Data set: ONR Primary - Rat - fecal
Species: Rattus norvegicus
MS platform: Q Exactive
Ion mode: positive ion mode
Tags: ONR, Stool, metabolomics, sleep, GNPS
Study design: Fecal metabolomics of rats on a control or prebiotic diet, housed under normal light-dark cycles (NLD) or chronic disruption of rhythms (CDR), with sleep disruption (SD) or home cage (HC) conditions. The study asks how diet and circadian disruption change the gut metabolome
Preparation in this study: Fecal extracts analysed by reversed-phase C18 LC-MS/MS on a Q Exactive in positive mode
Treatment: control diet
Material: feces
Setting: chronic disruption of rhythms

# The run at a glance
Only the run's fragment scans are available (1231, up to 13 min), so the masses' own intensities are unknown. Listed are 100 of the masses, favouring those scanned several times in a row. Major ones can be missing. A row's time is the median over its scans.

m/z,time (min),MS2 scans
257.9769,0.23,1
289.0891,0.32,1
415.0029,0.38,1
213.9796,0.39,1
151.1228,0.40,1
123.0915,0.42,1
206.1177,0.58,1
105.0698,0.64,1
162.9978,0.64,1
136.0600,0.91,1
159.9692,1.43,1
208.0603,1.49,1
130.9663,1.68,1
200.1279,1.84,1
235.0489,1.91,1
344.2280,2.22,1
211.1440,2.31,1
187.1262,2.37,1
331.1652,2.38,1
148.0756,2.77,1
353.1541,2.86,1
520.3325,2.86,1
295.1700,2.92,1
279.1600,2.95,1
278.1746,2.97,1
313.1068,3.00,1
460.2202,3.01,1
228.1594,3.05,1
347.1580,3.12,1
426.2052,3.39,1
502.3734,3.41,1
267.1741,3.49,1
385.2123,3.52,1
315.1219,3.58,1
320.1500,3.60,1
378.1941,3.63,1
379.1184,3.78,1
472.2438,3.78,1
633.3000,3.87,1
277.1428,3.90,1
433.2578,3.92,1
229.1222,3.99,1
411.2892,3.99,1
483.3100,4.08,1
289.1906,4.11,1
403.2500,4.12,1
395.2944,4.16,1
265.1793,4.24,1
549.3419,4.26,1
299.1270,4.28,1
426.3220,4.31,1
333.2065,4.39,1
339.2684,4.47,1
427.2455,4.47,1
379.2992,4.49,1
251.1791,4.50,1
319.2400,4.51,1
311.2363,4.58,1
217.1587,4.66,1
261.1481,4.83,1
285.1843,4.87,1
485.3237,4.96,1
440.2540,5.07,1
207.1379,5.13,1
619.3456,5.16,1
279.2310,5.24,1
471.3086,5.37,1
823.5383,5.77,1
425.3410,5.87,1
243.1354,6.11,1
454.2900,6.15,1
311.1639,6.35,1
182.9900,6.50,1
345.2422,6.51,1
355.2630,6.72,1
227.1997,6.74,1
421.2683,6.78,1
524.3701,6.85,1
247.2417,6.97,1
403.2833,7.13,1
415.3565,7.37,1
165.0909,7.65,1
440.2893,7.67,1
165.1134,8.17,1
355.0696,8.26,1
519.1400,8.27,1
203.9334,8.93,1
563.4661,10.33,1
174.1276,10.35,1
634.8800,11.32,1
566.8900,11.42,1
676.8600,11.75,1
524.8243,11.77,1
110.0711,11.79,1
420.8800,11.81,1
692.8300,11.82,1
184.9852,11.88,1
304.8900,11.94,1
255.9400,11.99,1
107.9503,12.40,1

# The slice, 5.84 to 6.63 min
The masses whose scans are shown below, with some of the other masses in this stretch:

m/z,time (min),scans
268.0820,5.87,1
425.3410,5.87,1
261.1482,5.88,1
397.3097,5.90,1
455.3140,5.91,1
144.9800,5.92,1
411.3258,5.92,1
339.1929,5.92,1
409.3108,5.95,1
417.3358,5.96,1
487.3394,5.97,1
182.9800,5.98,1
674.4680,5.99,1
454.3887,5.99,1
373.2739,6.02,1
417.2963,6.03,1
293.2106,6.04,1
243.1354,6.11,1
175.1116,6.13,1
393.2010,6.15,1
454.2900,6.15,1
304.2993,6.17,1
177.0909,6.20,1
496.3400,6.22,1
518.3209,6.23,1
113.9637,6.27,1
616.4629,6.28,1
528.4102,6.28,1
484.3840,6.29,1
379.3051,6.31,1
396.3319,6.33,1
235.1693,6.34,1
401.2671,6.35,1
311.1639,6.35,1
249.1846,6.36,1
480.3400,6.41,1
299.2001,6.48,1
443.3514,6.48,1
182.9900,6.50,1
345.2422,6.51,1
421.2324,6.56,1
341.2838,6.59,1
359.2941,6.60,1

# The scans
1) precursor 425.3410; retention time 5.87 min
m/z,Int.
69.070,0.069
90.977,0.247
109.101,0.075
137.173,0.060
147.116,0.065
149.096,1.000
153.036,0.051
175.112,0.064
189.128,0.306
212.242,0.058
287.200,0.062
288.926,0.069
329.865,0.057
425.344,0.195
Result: C29H45O2+; most likely C29H44O2 as [M+H]+. No structure assigned. Class: Prenol lipids.
Fragment ions: 425.344: precursor; 287.200: C19H27O2+; 189.128: C13H17O+; 175.112: C12H15O+; 149.096: C10H13O+; 147.116: C11H15+; 109.101: C8H13+; 69.070: C5H9+
Structure candidates for C29H44O2 [M+H]+, most likely first: 0.50 alpha-Tocotrienol, CC(C)=CCCC(C)=CCCC(C)=CCCC1(C)CCc2c(C)c(O)c(C)c(C)c2O1; 0.04 CC(=CCCC(C)=CCCC(C)=CCCC1(C)CCc2c(C)cc(C)c(C)c2O1)CO (in silico); 0.46 not listed

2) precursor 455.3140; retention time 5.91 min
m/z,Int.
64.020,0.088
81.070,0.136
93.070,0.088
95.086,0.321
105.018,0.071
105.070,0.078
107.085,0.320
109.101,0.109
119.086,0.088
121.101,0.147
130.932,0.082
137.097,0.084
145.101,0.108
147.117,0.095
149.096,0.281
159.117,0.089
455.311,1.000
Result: Tentative composition C27H44NaO4+.
Fragment ions: 455.311: precursor; 159.117: C12H15+; 149.096: C10H13O+; 147.117: C11H15+; 145.101: C11H13+; 137.097: C9H13O+; 121.101: C9H13+; 119.086: C9H11+; 109.101: C8H13+; 107.085: C8H11+; 105.070: C8H9+; 105.018: C3H5O4+; 95.086: C7H11+; 93.070: C7H9+; 81.070: C6H9+
Structure candidates for C27H44O4 [M+Na]+, most likely first: 0.47 Calcitetrol, C=C1C(=CC=C2CCCC3(C)C2CCC3C(C)CCC(O)C(C)(C)O)CC(O)CC1O; 0.53 not listed

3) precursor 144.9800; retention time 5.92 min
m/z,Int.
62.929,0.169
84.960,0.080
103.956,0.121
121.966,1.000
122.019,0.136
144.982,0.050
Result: Reads as inorganic or metal-containing ion.

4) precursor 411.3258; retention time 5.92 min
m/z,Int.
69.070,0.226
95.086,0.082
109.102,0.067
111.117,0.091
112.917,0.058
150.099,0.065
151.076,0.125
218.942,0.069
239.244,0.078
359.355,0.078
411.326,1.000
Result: C28H43O2+; most likely C28H42O2 as [M+H]+. No structure assigned.
Fragment ions: 411.326: precursor; 151.076: C9H11O2+; 111.117: C8H15+; 109.102: C8H13+; 95.086: C7H11+; 69.070: C5H9+
Structure candidates for C28H42O2 [M+H]+, most likely first: 0.42 beta-Tocotrienol, CC(C)=CCCC(C)=CCCC(C)=CCCC1(C)CCc2c(C)c(O)cc(C)c2O1; 0.08 CC(C)=CCCC(C)=CCCC(C)=CCCC1(C)CCc2c(cc(C)c(O)c2C)O1; 0.05 CC(C)=CCCC(C)=CCCC(C)=CCCC(C)=CCc1cc(O)c(O)c(C)c1C; 0.05 gamma-Tocotrienol, CC(C)=CCCC(C)=CCCC(C)=CCCC1(C)CCc2cc(O)c(C)c(C)c2O1; 0.04 CC(C)=CCCC(C)=CCCC(C)=CCCC(C)=CCc1cc(C)c(O)c(O)c1C; 0.36 not listed

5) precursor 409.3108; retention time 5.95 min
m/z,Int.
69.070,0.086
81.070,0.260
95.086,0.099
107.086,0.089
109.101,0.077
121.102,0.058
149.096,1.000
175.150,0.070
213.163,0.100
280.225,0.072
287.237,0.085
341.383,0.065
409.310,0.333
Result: Tentative composition C28H41O2+. Another ion of the same compound would help confirm this.
Fragment ions: 409.310: precursor; 287.237: C20H31O+; 213.163: C16H21+; 149.096: C10H13O+; 121.102: C9H13+; 109.101: C8H13+; 107.086: C8H11+; 95.086: C7H11+; 81.070: C6H9+; 69.070: C5H9+

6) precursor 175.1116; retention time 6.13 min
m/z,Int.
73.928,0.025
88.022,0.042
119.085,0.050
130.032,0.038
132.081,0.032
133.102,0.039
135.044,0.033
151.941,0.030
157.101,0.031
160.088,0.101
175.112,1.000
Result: Ion formula C12H15O+; adduct and structure open.
Fragment ions: 175.112: precursor; 160.088: C11H12O+•; 157.101: C12H13+ (H2O lost); 133.102: C10H13+ (C2H2O lost); 119.085: C9H11+ (C3H4O lost)

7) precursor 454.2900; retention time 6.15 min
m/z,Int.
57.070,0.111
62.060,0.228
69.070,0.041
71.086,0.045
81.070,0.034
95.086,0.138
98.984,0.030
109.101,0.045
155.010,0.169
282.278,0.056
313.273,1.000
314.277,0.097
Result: Fragments are those of a lysophosphatidylethanolamine. Mass fits LPE 16:0, C21H44NO7P, as [M+H]+.
Fragment ions: 313.273: C19H37O3+; 155.010: C3H8O5P+; 109.101: C8H13+; 95.086: C7H11+; 71.086: C5H11+; 69.070: C5H9+; 62.060: C2H8NO+; 57.070: C4H9+

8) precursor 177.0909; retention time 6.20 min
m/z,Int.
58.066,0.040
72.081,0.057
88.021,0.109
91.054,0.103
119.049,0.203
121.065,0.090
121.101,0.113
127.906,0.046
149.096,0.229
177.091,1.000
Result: Ion formula C11H13O2+; adduct and structure open.
Fragment ions: 177.091: precursor; 149.096: C10H13O+ (CO lost); 121.101: C9H13+ (C2O2 lost); 121.065: C8H9O+ (C3H4O lost); 119.049: C8H7O+ (C3H6O lost); 91.054: C7H7+ (C4H6O2 lost)

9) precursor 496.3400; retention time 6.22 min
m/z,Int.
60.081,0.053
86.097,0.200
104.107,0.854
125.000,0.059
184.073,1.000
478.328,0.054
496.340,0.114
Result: Fragments are those of a lysophosphatidylcholine. Mass fits LPC 16:0, C24H50NO7P, as [M+H]+.
Fragment ions: 496.340: precursor; 478.328: C24H49NO6P+ (H2O lost); 184.073: C5H15NO4P+; 125.000: C2H6O4P+; 104.107: C5H14NO+; 86.097: C5H12N+; 60.081: C3H10N+

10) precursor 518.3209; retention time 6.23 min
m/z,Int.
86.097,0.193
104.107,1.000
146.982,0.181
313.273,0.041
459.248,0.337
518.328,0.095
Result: Elutes with scan 9, and together they fit one molecule, C24H50NO7P, as [M+H]+ there and [M+Na]+ here. [M+Na]+ of LPC 16:0, C24H50NO7P; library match, given at the level the spectrum supports.
Fragment ions: 518.328: precursor; 459.248: C21H41NaO7P+ (C3H9N lost); 313.273: C19H37O3+; 146.982: C2H5NaO4P+; 104.107: C5H14NO+; 86.097: C5H12N+

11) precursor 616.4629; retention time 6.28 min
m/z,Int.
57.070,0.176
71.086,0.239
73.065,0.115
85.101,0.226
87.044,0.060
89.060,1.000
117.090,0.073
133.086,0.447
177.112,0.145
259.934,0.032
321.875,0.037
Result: C30H66NO11+; most likely C30H62O11 as [M+NH4]+. No structure assigned.
Fragment ions: 177.112: C8H17O4+; 133.086: C6H13O3+; 117.090: C6H13O2+; 89.060: C4H9O2+; 87.044: C4H7O2+; 85.101: C6H13+; 73.065: C4H9O+; 71.086: C5H11+; 57.070: C4H9+
Structure candidates for C30H62O11 [M+NH4]+, most likely first: 0.46 CCCCCCCCCCOCCOCCOCCOCCOCCOCCOCCOCCOCCOCCO; 0.54 not listed

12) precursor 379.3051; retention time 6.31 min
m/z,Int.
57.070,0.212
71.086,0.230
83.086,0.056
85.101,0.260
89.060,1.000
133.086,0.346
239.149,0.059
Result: Ion formula C20H43O6+; adduct and structure open.
Fragment ions: 239.149: C10H23O6+; 133.086: C6H13O3+; 89.060: C4H9O2+; 85.101: C6H13+; 83.086: C6H11+; 71.086: C5H11+; 57.070: C4H9+

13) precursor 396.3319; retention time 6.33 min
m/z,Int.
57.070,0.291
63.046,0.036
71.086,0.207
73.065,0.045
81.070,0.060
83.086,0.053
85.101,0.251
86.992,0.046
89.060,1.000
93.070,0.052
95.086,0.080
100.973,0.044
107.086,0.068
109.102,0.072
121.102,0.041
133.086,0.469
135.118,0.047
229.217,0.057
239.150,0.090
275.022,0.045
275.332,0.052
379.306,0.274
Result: [M+NH4]+ of C20H42O6; a weak lead is 2-[2-[2-[2-(2-decoxyethoxy)ethoxy]ethoxy]ethoxy]ethanol, CCCCCCCCCCOCCOCCOCCOCCOCCO or something close to it.
Fragment ions: 379.306: C20H43O6+ (NH3 lost); 239.150: C10H23O6+; 135.118: C10H15+; 133.086: C6H13O3+; 109.102: C8H13+; 107.086: C8H11+; 95.086: C7H11+; 93.070: C7H9+; 89.060: C4H9O2+; 85.101: C6H13+; 83.086: C6H11+; 81.070: C6H9+; 73.065: C4H9O+; 71.086: C5H11+; 57.070: C4H9+

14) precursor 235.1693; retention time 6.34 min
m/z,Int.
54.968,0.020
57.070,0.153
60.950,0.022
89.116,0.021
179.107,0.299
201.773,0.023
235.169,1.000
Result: C15H23O2+; most likely C15H22O2 as [M+H]+. No structure assigned.
Fragment ions: 235.169: precursor; 179.107: C11H15O2+ (C4H8 lost); 57.070: C4H9+
Structure candidates for C15H22O2 [M+H]+, most likely first: 0.32 3,5-Ditert-butyl-4-hydroxybenzaldehyde, CC(C)(C)c1cc(C=O)cc(C(C)(C)C)c1O; 0.05 3,5-Di-tert-butylsalicylaldehyde, CC(C)(C)c1cc(C=O)c(O)c(C(C)(C)C)c1; 0.04 butan-2-yl 4-tert-butylbenzoate, CCC(C)OC(=O)c1ccc(C(C)(C)C)cc1; 0.59 not listed

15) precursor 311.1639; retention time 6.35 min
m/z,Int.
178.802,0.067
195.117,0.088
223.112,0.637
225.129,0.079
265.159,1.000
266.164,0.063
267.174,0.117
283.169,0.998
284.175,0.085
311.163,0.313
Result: Ion formula C20H23O3+; adduct and structure open.
Fragment ions: 311.163: precursor; 283.169: C19H23O2+ (CO lost); 267.174: C19H23O+ (CO2 lost); 265.159: C19H21O+ (CH2O2 lost); 223.112: C16H15O+ (C4H8O2 lost); 195.117: C15H15+

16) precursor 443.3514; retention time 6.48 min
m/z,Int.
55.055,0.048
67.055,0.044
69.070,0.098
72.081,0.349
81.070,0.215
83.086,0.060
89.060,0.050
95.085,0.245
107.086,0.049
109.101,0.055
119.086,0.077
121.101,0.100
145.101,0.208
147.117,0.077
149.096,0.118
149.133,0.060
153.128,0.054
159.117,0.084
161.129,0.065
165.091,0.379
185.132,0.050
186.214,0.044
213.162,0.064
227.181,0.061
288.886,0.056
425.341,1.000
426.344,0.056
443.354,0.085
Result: Ion formula C29H47O3+; adduct and structure open. Class: Steroids and steroid derivatives.
Fragment ions: 443.354: precursor; 425.341: C29H45O2+ (H2O lost); 227.181: C17H23+; 185.132: C14H17+; 165.091: C10H13O2+; 159.117: C12H15+; 153.128: C10H17O+; 149.133: C11H17+; 149.096: C10H13O+; 147.117: C11H15+; 145.101: C11H13+; 121.101: C9H13+; 119.086: C9H11+; 109.101: C8H13+; 107.086: C8H11+; 95.085: C7H11+; 83.086: C6H11+; 81.070: C6H9+; 69.070: C5H9+; 67.055: C5H7+; 55.055: C4H7+

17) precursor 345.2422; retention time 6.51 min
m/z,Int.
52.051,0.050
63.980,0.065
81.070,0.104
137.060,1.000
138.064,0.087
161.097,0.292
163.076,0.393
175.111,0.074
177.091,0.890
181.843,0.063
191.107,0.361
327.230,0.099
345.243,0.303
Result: Ion formula C22H33O3+; adduct and structure open.
Fragment ions: 345.243: precursor; 191.107: C12H15O2+; 177.091: C11H13O2+; 175.111: C12H15O+; 163.076: C10H11O2+; 161.097: C11H13O+; 137.060: C8H9O2+; 81.070: C6H9+

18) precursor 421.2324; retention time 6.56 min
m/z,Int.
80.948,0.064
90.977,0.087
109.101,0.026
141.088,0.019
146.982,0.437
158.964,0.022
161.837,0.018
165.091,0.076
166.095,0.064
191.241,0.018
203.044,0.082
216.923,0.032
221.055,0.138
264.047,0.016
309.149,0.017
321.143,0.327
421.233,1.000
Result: C18H39NaO7P+; most likely C18H39O7P as [M+Na]+. No structure assigned.
Fragment ions: 421.233: precursor; 321.143: C12H27NaO6P+; 221.055: C6H15NaO5P+; 203.044: C6H13NaO4P+; 165.091: C10H13O2+; 146.982: C2H5NaO4P+; 141.088: C6H14NaO2+; 109.101: C8H13+
Structure candidates for C18H39O7P [M+Na]+, most likely first: 0.17 Tri(butoxyethyl)phosphate, CCCCOCCOP(=O)(OCCOCCCC)OCCOCCCC; 0.83 not listed

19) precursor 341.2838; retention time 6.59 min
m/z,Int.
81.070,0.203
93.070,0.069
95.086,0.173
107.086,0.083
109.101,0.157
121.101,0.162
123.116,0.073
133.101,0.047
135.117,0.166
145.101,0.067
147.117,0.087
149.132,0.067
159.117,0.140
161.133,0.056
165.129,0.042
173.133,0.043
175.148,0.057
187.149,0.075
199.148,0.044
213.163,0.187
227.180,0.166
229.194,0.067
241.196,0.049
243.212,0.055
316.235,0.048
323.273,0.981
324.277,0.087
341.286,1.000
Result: Ion formula C24H37O+; adduct and structure open.
Fragment ions: 341.286: precursor; 323.273: C24H35+ (H2O lost); 243.212: C18H27+ (C6H10O lost); 241.196: C18H25+; 229.194: C17H25+; 227.180: C17H23+; 213.163: C16H21+; 199.148: C15H19+; 187.149: C14H19+; 175.148: C13H19+; 173.133: C13H17+; 161.133: C12H17+; 159.117: C12H15+; 149.132: C11H17+; 147.117: C11H15+; 145.101: C11H13+; 135.117: C10H15+; 133.101: C10H13+; 123.116: C9H15+; 121.101: C9H13+; 109.101: C8H13+; 107.086: C8H11+; 95.086: C7H11+; 93.070: C7H9+; 81.070: C6H9+

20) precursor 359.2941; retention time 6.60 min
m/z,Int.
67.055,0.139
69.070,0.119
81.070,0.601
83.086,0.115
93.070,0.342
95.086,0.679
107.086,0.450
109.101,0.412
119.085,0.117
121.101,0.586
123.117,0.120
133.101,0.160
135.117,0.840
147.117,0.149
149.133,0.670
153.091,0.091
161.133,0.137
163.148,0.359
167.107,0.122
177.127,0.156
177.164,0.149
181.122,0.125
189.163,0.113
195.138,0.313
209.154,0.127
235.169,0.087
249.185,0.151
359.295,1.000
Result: [M+H-H2O]+, C24H40O3, CC(CCC(=O)O)C1CCC2C3CCC4CC(O)CCC4(C)C3CCC12C, Lithocholic acid [level 2].
Fragment ions: 359.295: precursor; 249.185: C16H25O2+; 235.169: C15H23O2+; 209.154: C13H21O2+; 195.138: C12H19O2+; 189.163: C14H21+; 181.122: C11H17O2+; 177.164: C13H21+; 177.127: C12H17O+; 167.107: C10H15O2+; 163.148: C12H19+; 161.133: C12H17+; 153.091: C9H13O2+; 149.133: C11H17+; 147.117: C11H15+; 135.117: C10H15+; 133.101: C10H13+; 123.117: C9H15+; 121.101: C9H13+; 119.085: C9H11+; 109.101: C8H13+; 107.086: C8H11+; 95.086: C7H11+; 93.070: C7H9+; 83.086: C6H11+; 81.070: C6H9+; 69.070: C5H9+; 67.055: C5H7+

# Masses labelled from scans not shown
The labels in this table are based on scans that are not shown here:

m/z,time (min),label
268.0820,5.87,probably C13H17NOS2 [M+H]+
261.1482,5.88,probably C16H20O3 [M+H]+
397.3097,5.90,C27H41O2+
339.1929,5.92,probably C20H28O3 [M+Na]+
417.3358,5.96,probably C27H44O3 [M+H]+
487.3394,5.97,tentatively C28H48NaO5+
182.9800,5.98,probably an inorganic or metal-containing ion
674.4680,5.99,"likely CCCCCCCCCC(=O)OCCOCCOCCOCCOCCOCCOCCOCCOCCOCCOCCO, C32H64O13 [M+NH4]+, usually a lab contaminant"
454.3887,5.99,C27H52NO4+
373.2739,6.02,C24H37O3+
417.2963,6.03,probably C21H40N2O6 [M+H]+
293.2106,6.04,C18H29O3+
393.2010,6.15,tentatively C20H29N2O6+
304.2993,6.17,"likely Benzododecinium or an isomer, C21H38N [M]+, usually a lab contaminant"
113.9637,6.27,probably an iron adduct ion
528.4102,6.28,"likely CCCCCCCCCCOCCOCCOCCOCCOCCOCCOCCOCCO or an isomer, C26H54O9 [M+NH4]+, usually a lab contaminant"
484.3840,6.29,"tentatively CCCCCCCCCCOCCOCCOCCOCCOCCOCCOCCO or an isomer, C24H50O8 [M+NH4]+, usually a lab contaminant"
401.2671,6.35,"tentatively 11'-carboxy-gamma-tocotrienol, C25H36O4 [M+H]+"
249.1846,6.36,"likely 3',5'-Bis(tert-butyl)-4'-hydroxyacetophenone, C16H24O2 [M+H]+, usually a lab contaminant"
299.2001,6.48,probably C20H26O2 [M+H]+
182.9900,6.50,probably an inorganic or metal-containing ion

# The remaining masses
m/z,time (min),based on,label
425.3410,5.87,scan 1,probably C29H44O2 [M+H]+
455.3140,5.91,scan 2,tentatively C27H44NaO4+
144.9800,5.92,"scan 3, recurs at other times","probably an inorganic or metal-containing ion (perhaps background, or a peak's tail)"
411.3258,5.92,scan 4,probably C28H42O2 [M+H]+
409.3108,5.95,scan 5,tentatively C28H41O2+
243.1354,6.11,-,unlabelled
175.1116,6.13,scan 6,C12H15O+
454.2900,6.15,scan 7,"LPE 16:0, C21H44NO7P [M+H]+"
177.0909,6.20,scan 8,C11H13O2+
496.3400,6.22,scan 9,"LPC 16:0, C24H50NO7P [M+H]+"
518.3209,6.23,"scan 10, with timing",probably [M+Na]+ of the molecule that gives 496.3400 (LPC 16:0)
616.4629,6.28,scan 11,"probably C30H62O11 [M+NH4]+, in a PEG-type series, so probably a contaminant"
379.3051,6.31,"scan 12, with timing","probably [M+H]+ of the molecule that gives 396.3319 (C20H42O6), usually a lab contaminant"
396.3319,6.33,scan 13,"tentatively 2-[2-[2-[2-(2-decoxyethoxy)ethoxy]ethoxy]ethoxy]ethanol or an isomer, C20H42O6 [M+NH4]+, usually a lab contaminant"
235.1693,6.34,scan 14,probably C15H22O2 [M+H]+
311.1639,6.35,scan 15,C20H23O3+
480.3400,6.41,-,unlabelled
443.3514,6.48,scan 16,C29H47O3+
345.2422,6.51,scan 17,C22H33O3+
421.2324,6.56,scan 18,probably C18H39O7P [M+Na]+
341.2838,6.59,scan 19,C24H37O+
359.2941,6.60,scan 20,"putatively Lithocholic acid, C24H40O3 [M+H-H2O]+"

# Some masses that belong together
- At 6.22 min, 2 masses probably come from one molecule, LPC 16:0 (C24H50NO7P): 496.3400 [M+H]+ and 518.3209 [M+Na]+.
- At 6.33 min, 2 masses probably come from one molecule, tentatively 2-[2-[2-[2-(2-decoxyethoxy)ethoxy]ethoxy]ethoxy]ethanol or an isomer (C20H42O6), usually a lab contaminant: 396.3319 [M+NH4]+ and 379.3051 [M+H]+.